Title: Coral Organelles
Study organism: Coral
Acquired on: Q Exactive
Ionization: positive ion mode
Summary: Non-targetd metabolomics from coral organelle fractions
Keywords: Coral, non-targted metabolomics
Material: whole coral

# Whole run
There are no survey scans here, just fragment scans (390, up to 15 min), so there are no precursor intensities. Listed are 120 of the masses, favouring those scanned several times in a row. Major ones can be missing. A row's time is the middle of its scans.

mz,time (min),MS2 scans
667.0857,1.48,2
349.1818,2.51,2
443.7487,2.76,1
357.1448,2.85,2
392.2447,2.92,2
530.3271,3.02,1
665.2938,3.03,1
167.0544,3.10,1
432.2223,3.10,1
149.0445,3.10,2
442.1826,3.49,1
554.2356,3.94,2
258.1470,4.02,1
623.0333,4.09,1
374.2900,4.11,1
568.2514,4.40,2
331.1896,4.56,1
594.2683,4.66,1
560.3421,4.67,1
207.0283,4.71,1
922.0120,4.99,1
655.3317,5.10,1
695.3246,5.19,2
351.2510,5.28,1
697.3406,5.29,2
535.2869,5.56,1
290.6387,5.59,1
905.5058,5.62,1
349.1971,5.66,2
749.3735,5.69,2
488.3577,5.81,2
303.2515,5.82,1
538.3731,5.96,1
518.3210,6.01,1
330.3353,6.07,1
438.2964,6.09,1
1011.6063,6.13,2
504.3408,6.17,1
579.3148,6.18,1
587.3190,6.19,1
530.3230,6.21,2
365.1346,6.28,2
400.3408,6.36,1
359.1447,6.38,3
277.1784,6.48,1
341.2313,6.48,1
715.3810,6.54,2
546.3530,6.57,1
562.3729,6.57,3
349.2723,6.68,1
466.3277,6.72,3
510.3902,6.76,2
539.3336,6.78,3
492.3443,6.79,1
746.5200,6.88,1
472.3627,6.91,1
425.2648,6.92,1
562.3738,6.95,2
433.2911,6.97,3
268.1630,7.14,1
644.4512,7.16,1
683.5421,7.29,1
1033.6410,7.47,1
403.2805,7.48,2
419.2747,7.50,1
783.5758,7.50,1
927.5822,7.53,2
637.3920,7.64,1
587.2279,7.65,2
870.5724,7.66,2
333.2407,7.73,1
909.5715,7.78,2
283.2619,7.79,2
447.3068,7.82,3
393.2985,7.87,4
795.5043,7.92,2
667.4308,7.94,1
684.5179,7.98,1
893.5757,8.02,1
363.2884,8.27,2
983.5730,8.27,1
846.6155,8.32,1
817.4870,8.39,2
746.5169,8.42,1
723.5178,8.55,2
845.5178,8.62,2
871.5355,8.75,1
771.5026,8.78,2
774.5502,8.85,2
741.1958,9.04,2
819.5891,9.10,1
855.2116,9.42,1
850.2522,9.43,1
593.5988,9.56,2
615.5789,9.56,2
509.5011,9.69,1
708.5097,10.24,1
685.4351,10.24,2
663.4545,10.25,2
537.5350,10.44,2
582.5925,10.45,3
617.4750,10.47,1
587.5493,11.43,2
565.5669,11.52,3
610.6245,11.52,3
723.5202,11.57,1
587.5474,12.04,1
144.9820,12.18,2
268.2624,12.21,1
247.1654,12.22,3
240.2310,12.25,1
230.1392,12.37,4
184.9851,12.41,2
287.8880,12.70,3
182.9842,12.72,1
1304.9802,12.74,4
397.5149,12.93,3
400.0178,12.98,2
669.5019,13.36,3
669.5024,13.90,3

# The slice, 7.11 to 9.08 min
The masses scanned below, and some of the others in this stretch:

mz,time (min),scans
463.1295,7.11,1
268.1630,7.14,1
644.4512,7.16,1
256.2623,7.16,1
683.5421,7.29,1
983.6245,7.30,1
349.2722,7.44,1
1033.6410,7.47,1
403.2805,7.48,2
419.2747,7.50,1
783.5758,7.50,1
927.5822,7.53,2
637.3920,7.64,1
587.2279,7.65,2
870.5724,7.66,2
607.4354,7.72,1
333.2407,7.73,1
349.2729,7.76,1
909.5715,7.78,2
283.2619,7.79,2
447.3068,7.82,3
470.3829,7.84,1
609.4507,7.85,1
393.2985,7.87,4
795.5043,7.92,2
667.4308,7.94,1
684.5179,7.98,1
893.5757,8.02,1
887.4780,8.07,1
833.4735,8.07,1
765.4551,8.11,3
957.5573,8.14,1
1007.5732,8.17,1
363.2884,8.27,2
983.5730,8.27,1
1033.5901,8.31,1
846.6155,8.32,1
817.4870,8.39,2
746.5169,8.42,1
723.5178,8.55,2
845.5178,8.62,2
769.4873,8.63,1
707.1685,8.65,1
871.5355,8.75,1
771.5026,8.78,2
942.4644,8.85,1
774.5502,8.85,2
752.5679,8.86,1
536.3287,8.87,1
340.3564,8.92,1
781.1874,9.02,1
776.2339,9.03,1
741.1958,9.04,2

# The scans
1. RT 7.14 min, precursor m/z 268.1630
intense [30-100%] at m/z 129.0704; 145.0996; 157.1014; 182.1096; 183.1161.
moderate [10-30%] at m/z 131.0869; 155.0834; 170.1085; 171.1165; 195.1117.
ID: No formula scored well. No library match.

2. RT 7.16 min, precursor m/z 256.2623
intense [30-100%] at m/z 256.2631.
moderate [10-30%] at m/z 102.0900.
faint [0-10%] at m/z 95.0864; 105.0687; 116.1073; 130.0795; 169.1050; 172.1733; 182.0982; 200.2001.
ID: Mass differences fit C4H8 to 200.2001. Low-mass fragments fit 116.1073 C6H14NO+. No formula scored well. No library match.

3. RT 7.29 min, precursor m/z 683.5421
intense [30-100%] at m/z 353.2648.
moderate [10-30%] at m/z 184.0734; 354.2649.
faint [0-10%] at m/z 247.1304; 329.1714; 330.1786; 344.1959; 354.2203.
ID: The ion is C38H76NaO8+.

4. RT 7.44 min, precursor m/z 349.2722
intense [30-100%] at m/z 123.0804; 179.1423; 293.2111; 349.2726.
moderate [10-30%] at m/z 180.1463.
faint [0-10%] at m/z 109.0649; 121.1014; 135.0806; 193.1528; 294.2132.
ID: Low-mass fragments fit 135.0806 C9H11O+, 123.0804 C8H11O+, 109.0649 C7H9O+. No formula scored well. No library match.

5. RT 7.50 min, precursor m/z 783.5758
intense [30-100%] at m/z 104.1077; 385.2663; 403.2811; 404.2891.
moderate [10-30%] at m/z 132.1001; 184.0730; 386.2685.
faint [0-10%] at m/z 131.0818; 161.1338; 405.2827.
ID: Low-mass fragments fit 131.0818 C5H11N2O2+, 104.1077 C5H14NO+. No formula scored well. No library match.

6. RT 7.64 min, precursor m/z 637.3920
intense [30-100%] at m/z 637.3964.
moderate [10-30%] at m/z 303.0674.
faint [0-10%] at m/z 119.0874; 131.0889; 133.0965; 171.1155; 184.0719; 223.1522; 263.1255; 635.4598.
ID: No formula scored well. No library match.

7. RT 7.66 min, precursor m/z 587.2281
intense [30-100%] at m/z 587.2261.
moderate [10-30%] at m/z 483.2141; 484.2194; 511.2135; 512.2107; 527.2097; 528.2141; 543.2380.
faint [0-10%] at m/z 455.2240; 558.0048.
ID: Mass differences fit CO2 to 543.2380. No formula scored well. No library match.

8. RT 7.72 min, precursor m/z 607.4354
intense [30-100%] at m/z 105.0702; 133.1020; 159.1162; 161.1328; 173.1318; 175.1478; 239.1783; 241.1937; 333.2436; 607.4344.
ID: C39H59O5+; most likely C39H58O5 as [M+H]+. No structure assigned.
Assigned peaks:
  607.4344 = C39H59O5+ precursor
  333.2436 = C21H33O3+
  175.1478 = C13H19+
  173.1318 = C13H17+
  161.1328 = C12H17+
  159.1162 = C12H15+
  133.1020 = C10H13+
  105.0702 = C8H9+

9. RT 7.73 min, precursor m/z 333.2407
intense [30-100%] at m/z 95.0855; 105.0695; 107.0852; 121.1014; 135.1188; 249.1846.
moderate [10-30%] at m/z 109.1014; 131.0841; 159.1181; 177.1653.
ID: Low-mass fragments fit 121.1014 C9H13+, 109.1014 C8H13+, 107.0852 C8H11+, 105.0695 C8H9+, 95.0855 C7H11+. No formula scored well. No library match.

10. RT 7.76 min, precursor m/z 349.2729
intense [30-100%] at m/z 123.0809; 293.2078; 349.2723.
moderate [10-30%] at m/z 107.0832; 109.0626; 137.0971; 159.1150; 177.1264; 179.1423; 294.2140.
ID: The ion is C22H37O3+. A better scan would help confirm this.

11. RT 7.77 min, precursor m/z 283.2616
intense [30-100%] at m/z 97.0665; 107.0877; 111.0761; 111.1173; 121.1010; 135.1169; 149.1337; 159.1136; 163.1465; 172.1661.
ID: Low-mass fragments fit 111.1173 C8H15+. No formula scored well. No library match.

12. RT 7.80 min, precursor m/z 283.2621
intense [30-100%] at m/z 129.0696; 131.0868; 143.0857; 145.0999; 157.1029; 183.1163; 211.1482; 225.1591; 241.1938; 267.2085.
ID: Tentative composition C18H35O2+. A better scan would help confirm this. Much of the strong signal is not assigned to this ion.

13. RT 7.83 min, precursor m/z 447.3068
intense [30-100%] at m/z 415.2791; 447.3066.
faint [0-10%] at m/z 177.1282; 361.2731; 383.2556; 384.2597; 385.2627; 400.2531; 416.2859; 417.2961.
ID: Mass differences fit CH2O to 417.2961. Ranked ion formulas (unconfirmed): C22H43N2O7+, score 0.14. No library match.

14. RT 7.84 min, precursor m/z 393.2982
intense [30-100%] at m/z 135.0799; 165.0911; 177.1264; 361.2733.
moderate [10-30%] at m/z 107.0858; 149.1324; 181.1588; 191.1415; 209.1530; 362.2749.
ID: The ion is C24H41O4+.
Assigned peaks:
  361.2733 = C23H37O3+ loss of CH4O
  209.1530 = C13H21O2+ loss of C11H20O2
  181.1588 = C12H21O+
  165.0911 = C10H13O2+
  149.1324 = C11H17+
  135.0799 = C9H11O+
  107.0858 = C8H11+

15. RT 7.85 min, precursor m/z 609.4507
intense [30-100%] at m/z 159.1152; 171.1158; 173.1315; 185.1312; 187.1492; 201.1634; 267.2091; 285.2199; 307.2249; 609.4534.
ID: The ion is C39H61O5+. A better scan would help confirm this.

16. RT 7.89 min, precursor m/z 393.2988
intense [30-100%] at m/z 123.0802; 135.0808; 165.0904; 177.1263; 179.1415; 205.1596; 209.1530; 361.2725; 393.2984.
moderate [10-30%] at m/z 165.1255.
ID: The ion is C24H41O4+. A better scan would help confirm this.

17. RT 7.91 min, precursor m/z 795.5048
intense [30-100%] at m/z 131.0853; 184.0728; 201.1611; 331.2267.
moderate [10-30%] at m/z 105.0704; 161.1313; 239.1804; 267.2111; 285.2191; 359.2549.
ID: Low-mass fragments fit 131.0853 C10H11+, 105.0704 C8H9+. No formula scored well. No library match.

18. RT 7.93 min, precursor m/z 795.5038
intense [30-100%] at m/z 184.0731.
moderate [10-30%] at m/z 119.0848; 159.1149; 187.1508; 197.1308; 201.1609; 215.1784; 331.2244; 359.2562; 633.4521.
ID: Mass differences fit C6H10O5 to 633.4521. No formula scored well. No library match.

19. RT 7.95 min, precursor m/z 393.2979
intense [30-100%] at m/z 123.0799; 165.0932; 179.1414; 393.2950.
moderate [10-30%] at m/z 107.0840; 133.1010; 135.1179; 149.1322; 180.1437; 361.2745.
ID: Low-mass fragments fit 149.1322 C11H17+, 133.1010 C10H13+. No formula scored well. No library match.

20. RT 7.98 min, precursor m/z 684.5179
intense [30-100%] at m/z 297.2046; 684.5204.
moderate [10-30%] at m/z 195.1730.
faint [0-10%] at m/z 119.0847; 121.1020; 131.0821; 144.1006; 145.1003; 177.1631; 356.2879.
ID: Low-mass fragments fit 131.0821 C5H11N2O2+. No formula scored well. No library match.

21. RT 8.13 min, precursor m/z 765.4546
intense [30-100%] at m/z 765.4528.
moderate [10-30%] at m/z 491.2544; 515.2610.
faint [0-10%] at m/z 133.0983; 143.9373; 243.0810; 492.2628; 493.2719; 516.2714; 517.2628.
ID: No formula scored well. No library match.

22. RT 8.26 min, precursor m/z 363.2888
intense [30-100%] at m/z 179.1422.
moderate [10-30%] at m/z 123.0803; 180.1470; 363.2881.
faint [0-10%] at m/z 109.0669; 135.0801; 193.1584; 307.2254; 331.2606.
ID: C23H39O3+; most likely C23H38O3 as [M+H]+. No structure assigned. A better scan would help confirm this.
Assigned peaks:
  363.2881 = C23H39O3+ precursor
  179.1422 = C12H19O+ loss of C11H20O2
  123.0803 = C8H11O+
Candidates for C23H38O3 [M+H]+, with the chance of each:
  methyl 11-(3,4-dimethyl-5-pentylfuran-2-yl)undec-10-enoate, CCCCCc1oc(C=CCCCCCCCCC(=O)OC)c(C)c1C: 45%
  other: 55%

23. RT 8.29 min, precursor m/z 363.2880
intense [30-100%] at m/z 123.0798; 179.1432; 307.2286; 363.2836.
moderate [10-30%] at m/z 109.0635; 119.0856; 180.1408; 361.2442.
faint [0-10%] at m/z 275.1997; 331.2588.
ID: Tentative composition C23H39O3+. A better scan would help confirm this.
Assigned peaks:
  275.1997 = C18H27O2+ loss of C5H12O
  179.1432 = C12H19O+ loss of C11H20O2
  123.0798 = C8H11O+
  119.0856 = C9H11+
Candidates for C23H38O3 [M+H]+, with the chance of each:
  methyl 11-(3,4-dimethyl-5-pentylfuran-2-yl)undec-10-enoate, CCCCCc1oc(C=CCCCCCCCCC(=O)OC)c(C)c1C: 39%
  other: 61%

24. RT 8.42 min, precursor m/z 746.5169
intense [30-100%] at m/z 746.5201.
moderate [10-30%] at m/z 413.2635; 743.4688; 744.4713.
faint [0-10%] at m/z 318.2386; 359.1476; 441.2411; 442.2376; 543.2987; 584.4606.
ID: Tentative composition C41H73NNaO9+. A better scan would help confirm this.

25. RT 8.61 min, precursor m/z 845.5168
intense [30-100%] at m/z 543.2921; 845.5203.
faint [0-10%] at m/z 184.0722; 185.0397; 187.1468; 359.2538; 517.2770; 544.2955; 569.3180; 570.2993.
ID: Tentative composition C49H74NaO10+. A better scan would help confirm this.
Assigned peaks:
  845.5203 = C49H74NaO10+ precursor
  543.2921 = C29H44NaO8+
  517.2770 = C27H42NaO8+

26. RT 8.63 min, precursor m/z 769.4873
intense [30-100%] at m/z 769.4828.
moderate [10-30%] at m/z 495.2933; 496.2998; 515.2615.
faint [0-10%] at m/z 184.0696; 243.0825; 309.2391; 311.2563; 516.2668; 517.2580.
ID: No formula scored well. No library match.

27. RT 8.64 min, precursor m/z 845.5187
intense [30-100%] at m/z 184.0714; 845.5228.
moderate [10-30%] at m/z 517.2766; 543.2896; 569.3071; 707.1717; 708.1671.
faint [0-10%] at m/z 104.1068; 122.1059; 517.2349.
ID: Low-mass fragments fit 104.1068 C5H14NO+. No formula scored well. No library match.

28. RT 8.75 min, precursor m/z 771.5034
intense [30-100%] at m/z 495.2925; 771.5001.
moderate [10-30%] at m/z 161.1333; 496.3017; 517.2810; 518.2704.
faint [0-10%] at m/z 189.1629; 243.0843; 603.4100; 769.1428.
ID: Low-mass fragments fit 161.1333 C12H17+. No formula scored well. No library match.

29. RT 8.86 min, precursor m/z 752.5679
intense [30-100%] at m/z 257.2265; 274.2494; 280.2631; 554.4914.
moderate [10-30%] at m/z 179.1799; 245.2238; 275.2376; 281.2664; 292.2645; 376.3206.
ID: Likely the lipid HexCer 37:4;O3 (C43H77NO9, [M+H]+). A better scan would help confirm this.
Assigned peaks:
  376.3206 = C24H42NO2+
  292.2645 = C19H34NO+
  280.2631 = C18H34NO+
  275.2376 = C19H31O+
  257.2265 = C19H29+
  179.1799 = C13H23+

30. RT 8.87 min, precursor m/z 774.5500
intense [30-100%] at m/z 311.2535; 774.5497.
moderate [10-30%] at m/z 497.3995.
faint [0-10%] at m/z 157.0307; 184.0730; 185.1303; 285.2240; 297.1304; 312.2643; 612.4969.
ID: Appears at about the same time as scan 29, and the two masses fit one molecule, C43H77NO9, as [M+H]+ there and [M+Na]+ here. That would make the ion C43H77NNaO9+.

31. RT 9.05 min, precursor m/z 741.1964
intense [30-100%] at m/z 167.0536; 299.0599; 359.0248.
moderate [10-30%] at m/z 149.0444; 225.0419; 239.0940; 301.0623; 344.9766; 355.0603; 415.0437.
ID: No formula scored well. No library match.

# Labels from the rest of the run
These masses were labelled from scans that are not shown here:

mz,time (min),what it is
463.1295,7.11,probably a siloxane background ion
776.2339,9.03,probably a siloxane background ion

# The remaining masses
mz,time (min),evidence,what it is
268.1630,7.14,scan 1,not assigned
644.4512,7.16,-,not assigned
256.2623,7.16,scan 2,not assigned
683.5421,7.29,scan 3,probably C38H76NaO8+
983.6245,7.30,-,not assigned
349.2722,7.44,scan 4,not assigned
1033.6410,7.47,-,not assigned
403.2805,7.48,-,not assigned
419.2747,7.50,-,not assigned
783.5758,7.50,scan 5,not assigned
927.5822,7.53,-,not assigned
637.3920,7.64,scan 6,not assigned
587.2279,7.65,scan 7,not assigned
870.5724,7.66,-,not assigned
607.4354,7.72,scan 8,probably C39H58O5 [M+H]+
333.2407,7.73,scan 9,not assigned
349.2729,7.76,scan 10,probably C22H37O3+
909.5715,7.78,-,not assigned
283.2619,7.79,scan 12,tentatively C18H35O2+ (the spectrum may be mixed)
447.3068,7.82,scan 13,not assigned
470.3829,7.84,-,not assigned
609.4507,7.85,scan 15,probably C39H61O5+
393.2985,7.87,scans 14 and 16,C24H41O4+
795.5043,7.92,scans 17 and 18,not assigned
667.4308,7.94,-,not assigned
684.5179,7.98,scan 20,not assigned
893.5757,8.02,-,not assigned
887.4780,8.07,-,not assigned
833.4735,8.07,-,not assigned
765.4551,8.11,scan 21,not assigned
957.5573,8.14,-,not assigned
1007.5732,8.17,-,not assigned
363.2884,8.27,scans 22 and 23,probably C23H38O3 [M+H]+
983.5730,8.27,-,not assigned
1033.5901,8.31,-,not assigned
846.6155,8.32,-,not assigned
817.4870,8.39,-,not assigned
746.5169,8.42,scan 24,tentatively C41H73NNaO9+
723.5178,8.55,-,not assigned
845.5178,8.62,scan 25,tentatively C49H74NaO10+
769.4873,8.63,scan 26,not assigned
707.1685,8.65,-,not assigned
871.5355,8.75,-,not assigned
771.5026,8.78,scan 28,not assigned
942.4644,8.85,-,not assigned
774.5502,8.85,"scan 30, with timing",probably [M+Na]+ of the molecule that gives 752.5679 (likely HexCer 37:4;O3)
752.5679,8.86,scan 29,"likely HexCer 37:4;O3, C43H77NO9 [M+H]+"
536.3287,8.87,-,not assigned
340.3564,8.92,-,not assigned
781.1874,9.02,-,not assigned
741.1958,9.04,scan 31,not assigned

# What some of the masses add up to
- At 8.86 min, 2 masses probably come from one molecule, likely HexCer 37:4;O3 (C43H77NO9): 752.5679 [M+H]+ and 774.5502 [M+Na]+.